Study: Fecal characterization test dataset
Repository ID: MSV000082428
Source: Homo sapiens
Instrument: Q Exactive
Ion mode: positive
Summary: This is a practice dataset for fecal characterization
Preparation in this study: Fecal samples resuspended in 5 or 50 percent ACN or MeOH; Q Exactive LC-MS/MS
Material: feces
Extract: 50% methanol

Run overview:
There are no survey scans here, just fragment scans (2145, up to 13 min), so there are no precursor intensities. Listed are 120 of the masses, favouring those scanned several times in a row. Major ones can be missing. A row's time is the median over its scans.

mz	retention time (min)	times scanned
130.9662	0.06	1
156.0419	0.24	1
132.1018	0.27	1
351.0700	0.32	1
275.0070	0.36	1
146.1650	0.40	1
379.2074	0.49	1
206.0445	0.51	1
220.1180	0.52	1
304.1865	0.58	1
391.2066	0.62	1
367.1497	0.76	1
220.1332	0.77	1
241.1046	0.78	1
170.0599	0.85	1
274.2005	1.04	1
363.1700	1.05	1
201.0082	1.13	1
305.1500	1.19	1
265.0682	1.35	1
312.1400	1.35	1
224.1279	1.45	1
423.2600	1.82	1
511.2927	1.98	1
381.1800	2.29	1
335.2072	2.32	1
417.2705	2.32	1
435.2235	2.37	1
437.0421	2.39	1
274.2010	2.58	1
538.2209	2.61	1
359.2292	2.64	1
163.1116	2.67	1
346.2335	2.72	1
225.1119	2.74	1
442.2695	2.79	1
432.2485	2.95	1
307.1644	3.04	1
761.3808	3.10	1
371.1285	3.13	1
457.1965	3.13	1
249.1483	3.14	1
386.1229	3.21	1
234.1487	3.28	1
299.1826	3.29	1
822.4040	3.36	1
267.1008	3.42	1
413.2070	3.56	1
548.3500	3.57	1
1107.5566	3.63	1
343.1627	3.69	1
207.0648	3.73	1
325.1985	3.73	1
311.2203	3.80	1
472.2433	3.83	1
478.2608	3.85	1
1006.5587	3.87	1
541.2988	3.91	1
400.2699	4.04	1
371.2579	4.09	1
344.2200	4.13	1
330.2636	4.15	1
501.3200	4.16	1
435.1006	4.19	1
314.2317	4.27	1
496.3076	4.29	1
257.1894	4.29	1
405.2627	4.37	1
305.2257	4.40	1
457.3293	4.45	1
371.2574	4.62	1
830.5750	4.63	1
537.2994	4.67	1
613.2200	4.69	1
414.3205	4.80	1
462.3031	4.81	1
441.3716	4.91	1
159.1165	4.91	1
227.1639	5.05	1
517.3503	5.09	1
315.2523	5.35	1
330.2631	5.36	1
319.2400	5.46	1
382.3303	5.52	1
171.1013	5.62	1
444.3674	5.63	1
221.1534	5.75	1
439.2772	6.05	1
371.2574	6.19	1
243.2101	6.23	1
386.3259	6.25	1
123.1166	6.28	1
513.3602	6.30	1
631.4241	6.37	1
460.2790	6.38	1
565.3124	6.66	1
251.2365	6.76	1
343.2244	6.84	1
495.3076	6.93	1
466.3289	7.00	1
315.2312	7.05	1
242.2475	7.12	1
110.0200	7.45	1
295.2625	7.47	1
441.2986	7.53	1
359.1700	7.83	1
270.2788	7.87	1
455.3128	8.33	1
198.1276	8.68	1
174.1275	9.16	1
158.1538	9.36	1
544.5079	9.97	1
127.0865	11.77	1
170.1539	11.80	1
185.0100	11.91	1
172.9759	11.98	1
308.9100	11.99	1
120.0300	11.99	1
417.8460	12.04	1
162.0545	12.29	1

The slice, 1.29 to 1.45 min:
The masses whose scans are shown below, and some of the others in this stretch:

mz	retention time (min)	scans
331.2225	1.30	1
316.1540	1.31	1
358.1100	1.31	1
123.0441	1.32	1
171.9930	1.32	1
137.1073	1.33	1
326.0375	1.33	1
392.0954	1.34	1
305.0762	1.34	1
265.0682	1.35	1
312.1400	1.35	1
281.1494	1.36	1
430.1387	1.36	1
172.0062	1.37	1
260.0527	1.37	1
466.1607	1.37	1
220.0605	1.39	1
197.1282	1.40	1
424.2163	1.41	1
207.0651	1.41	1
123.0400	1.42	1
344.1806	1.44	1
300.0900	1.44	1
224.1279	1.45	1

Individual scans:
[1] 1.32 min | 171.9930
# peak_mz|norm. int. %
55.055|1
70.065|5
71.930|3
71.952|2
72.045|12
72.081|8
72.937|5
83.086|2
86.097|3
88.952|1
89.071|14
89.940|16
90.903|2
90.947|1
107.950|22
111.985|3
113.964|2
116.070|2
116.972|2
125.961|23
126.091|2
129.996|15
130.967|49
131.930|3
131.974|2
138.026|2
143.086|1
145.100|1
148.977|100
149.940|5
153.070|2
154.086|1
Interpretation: Reads as inorganic or metal-containing ion. (p = 0.80)

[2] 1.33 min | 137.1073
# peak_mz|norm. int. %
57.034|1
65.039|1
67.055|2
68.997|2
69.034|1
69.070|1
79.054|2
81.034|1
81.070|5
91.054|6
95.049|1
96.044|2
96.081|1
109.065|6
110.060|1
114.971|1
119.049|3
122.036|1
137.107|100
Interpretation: Likely formula C8H12N2 ([M+H]+, ion C8H13N2+).

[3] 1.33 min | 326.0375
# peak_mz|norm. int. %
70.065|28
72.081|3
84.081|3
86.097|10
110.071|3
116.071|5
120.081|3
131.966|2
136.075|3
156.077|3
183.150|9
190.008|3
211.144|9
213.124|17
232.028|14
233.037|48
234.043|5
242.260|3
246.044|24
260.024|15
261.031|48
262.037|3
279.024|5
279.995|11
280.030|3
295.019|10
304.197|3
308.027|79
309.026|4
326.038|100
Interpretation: Likely Urothion, CSc1c(C(O)CO)sc2nc3nc(N)[nH]c(=O)c3nc12 (C11H11N5O3S2, [M+H]+). (p = 0.77). Class: Pteridines and derivatives.
Annotated peaks:
- 70.065 = C4H8N+
- 232.028 = C9H6N5OS+
- 246.044 = C10H8N5OS+
- 260.024 = C10H6N5O2S+
- 261.031 = C10H7N5O2S+•
- 279.995 = C9H6N5O2S2+
- 295.019 = C10H9N5O2S2+•
- 308.027 = C11H10N5O2S2+
- 326.038 = precursor
Possible structures for C11H11N5O3S2 [M+H]+ (probability):
- Urothion, CSc1c(C(O)CO)sc2nc3nc(N)[nH]c(=O)c3nc12, p=77%
- none of these, p=23%

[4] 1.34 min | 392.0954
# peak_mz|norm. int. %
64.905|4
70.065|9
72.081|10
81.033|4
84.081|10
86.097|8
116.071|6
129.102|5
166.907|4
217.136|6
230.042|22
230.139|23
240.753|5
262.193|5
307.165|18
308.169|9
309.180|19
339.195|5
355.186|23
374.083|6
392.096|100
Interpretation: The ion is C16H19NNaO9+. This ion alone may not settle the call.

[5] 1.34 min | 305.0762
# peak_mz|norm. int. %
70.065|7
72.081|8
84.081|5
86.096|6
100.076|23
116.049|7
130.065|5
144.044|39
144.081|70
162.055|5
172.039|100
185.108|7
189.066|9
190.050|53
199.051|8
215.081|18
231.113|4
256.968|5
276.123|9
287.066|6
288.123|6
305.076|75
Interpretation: Likely formula C14H12N2O6 ([M+H]+, ion C14H13N2O6+). (p = 0.90). Class: Carboxylic acids and derivatives.
Annotated peaks:
- 70.065 = C4H8N+
- 116.049 = C8H6N+
- 130.065 = C9H8N+
- 144.044 = C9H6NO+
- 144.081 = C10H10N+
- 162.055 = C9H8NO2+
- 172.039 = C10H6NO2+
- 189.066 = C10H9N2O2+
- 190.050 = C10H8NO3+
- 199.051 = C11H7N2O2+
- 215.081 = C12H11N2O2+
- 287.066 = C14H11N2O5+
- 305.076 = precursor
Possible structures for C14H12N2O6 [M+H]+ (probability):
- 2-(2-oxo-1,2-dihydroquinoline-4-carboxamido)succinic acid, O=C(O)CC(NC(=O)c1cc(O)nc2ccccc12)C(=O)O, p=28%
- none of these, p=72%

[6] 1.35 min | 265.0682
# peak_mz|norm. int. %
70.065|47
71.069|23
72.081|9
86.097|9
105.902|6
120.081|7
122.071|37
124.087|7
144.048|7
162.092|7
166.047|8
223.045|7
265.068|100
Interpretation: Fragments with one fitting formula: 122.071 C6H8N3+, 86.097 C5H12N+, 72.081 C4H10N+, 70.065 C4H8N+. Commonly read as 86.097 (leucine or isoleucine immonium), 70.065 (proline immonium), though other structures fit.

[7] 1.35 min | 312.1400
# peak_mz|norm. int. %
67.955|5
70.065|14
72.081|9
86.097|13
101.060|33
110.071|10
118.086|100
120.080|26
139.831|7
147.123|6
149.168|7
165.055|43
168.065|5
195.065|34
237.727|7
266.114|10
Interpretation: Fragments with one fitting formula: 120.080 C8H10N+, 118.086 C5H12NO2+, 110.071 C5H8N3+, 101.060 C5H9O2+, 86.097 C5H12N+, 72.081 C4H10N+, 70.065 C4H8N+. Commonly read as 120.080 (phenylalanine immonium), though other structures fit.

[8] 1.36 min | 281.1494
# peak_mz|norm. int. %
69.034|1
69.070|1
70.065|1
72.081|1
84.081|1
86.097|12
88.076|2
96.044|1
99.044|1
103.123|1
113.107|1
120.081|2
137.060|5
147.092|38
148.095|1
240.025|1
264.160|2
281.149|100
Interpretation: Best ion formula, uncertain: C14H21N2O4+. (p = 0.76).
Annotated peaks:
- 86.097 = C5H12N+
- 88.076 = C4H10NO+
- 120.081 = C8H10N+
- 137.060 = C8H9O2+
- 147.092 = C9H11N2+
- 281.149 = precursor
Possible structures for C14H20N2O4 [M+H]+ (probability):
- Cc1cc2ncn(CC(O)C(O)C(O)CO)c2cc1C (in silico), p=13%
- none of these, p=87%

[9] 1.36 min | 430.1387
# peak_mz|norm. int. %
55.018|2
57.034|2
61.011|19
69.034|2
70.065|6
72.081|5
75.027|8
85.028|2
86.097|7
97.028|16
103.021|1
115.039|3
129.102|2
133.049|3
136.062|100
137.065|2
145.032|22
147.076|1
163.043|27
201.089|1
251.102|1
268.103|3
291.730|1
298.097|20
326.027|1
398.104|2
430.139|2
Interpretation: Likely formula C16H23N5O7S ([M+H]+, ion C16H24N5O7S+). (p = 0.89).
Annotated peaks:
- 61.011 = C2H5S+
- 70.065 = C4H8N+
- 72.081 = C4H10N+
- 75.027 = C3H7S+
- 86.097 = C5H12N+
- 97.028 = C5H5O2+
- 136.062 = C5H6N5+
- 145.032 = C6H9O2S+
- 163.043 = C6H11O3S+
- 298.097 = C11H16N5O3S+
- 430.139 = precursor
Possible structures for C16H23N5O7S [M+H]+ (probability):
- CSCC1OC(n2cnc3c(NC4OC(CO)C(O)C4O)ncnc32)C(O)C1O (in silico), p=20%
- none of these, p=80%

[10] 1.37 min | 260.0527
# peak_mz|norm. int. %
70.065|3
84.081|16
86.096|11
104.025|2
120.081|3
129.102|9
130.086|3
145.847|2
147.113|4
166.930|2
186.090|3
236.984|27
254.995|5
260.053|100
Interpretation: Best ion formula, uncertain: C6H15NO8P+. This spectrum alone may not be enough to confirm it.

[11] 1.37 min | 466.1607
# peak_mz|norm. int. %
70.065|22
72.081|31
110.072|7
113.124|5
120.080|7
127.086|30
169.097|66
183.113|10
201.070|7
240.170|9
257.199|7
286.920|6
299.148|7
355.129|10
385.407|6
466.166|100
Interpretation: Ranked ion formulas (unconfirmed): C24H24N3O7+, score 0.29; C21H26N5NaO4P+, score 0.15. Fragments with one fitting formula: 169.097 C8H13N2O2+, 127.086 C6H11N2O+, 72.081 C4H10N+, 70.065 C4H8N+. Commonly read as 70.065 (proline immonium), though other structures fit.

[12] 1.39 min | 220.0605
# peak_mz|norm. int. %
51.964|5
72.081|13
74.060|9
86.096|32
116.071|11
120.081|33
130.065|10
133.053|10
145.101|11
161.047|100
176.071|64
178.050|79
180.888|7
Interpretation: The ion is C11H10NO4+. (p = 0.99).
Annotated peaks:
- 120.081 = C8H10N+
- 130.065 = C9H8N+
- 133.053 = C8H7NO+•
- 161.047 = C9H7NO2+•
- 176.071 = C10H10NO2+
- 178.050 = C9H8NO3+

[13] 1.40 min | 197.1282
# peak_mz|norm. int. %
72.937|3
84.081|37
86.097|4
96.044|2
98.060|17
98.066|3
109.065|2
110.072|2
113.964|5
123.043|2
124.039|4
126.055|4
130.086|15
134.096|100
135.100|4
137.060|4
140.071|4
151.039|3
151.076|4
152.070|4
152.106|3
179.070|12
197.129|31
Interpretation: Tentatively alpha-Amino-1H-pyrrole-1-hexanoic acid, NC(CCCCn1cccc1)C(=O)O (C10H16N2O2, [M+H]+). (p = 0.58).
Annotated peaks:
- 84.081 = C5H10N+
- 86.097 = C5H12N+
- 98.060 = C5H8NO+
- 130.086 = C6H12NO2+
- 134.096 = C9H12N+
- 197.129 = precursor
Possible structures for C10H16N2O2 [M+H]+ (probability):
- alpha-Amino-1H-pyrrole-1-hexanoic acid, NC(CCCCn1cccc1)C(=O)O, p=58%
- Amyclenomycin, NC1C=CC(CCC(N)C(=O)O)C=C1, p=6%
- none of these, p=36%

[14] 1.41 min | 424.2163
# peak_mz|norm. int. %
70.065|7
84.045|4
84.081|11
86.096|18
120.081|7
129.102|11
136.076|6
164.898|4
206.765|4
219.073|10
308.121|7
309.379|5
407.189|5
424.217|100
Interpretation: Fragments with one fitting formula: 136.076 C8H10NO+, 129.102 C6H13N2O+, 120.081 C8H10N+, 86.096 C5H12N+, 84.081 C5H10N+, 70.065 C4H8N+. Commonly read as 136.076 (tyrosine immonium), 120.081 (phenylalanine immonium), 86.096 (leucine or isoleucine immonium), though other structures fit.

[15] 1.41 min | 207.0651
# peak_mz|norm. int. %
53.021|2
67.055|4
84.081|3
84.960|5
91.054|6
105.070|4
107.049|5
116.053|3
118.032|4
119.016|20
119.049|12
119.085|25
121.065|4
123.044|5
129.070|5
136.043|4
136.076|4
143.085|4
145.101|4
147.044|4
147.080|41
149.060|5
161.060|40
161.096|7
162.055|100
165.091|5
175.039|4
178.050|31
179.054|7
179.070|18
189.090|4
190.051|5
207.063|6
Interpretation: Best ion formula, uncertain: C11H11O4+. This spectrum alone may not be enough to confirm it.

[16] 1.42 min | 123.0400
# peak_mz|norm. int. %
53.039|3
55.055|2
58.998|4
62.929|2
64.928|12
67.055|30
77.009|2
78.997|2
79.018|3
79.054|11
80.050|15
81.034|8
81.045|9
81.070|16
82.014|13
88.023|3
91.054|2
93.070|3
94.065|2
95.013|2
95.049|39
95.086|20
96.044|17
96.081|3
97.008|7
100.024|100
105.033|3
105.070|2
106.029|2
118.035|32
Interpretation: Likely magnesium adduct ion: MgC4H7N2O+. This scan alone may not settle the call. (p = 0.90)

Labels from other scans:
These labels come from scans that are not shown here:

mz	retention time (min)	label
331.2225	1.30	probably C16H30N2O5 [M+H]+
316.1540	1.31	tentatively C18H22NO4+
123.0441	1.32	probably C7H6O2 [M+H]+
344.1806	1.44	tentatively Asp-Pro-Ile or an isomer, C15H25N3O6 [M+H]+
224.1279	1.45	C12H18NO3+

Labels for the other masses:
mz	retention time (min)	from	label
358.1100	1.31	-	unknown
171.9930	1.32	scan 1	probably an inorganic or metal-containing ion
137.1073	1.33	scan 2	probably C8H12N2 [M+H]+
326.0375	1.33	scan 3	likely Urothion, C11H11N5O3S2 [M+H]+
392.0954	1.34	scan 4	probably C16H19NNaO9+
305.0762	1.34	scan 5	probably C14H12N2O6 [M+H]+
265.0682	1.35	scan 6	unknown
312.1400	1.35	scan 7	unknown
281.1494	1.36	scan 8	tentatively C14H21N2O4+
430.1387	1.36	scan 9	probably C16H23N5O7S [M+H]+
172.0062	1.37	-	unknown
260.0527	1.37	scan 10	tentatively C6H15NO8P+
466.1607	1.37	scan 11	unknown
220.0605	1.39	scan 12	C11H10NO4+
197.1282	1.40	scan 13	tentatively alpha-Amino-1H-pyrrole-1-hexanoic acid, C10H16N2O2 [M+H]+
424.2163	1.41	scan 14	unknown
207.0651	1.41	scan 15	tentatively C11H11O4+
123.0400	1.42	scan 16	probably a magnesium adduct ion
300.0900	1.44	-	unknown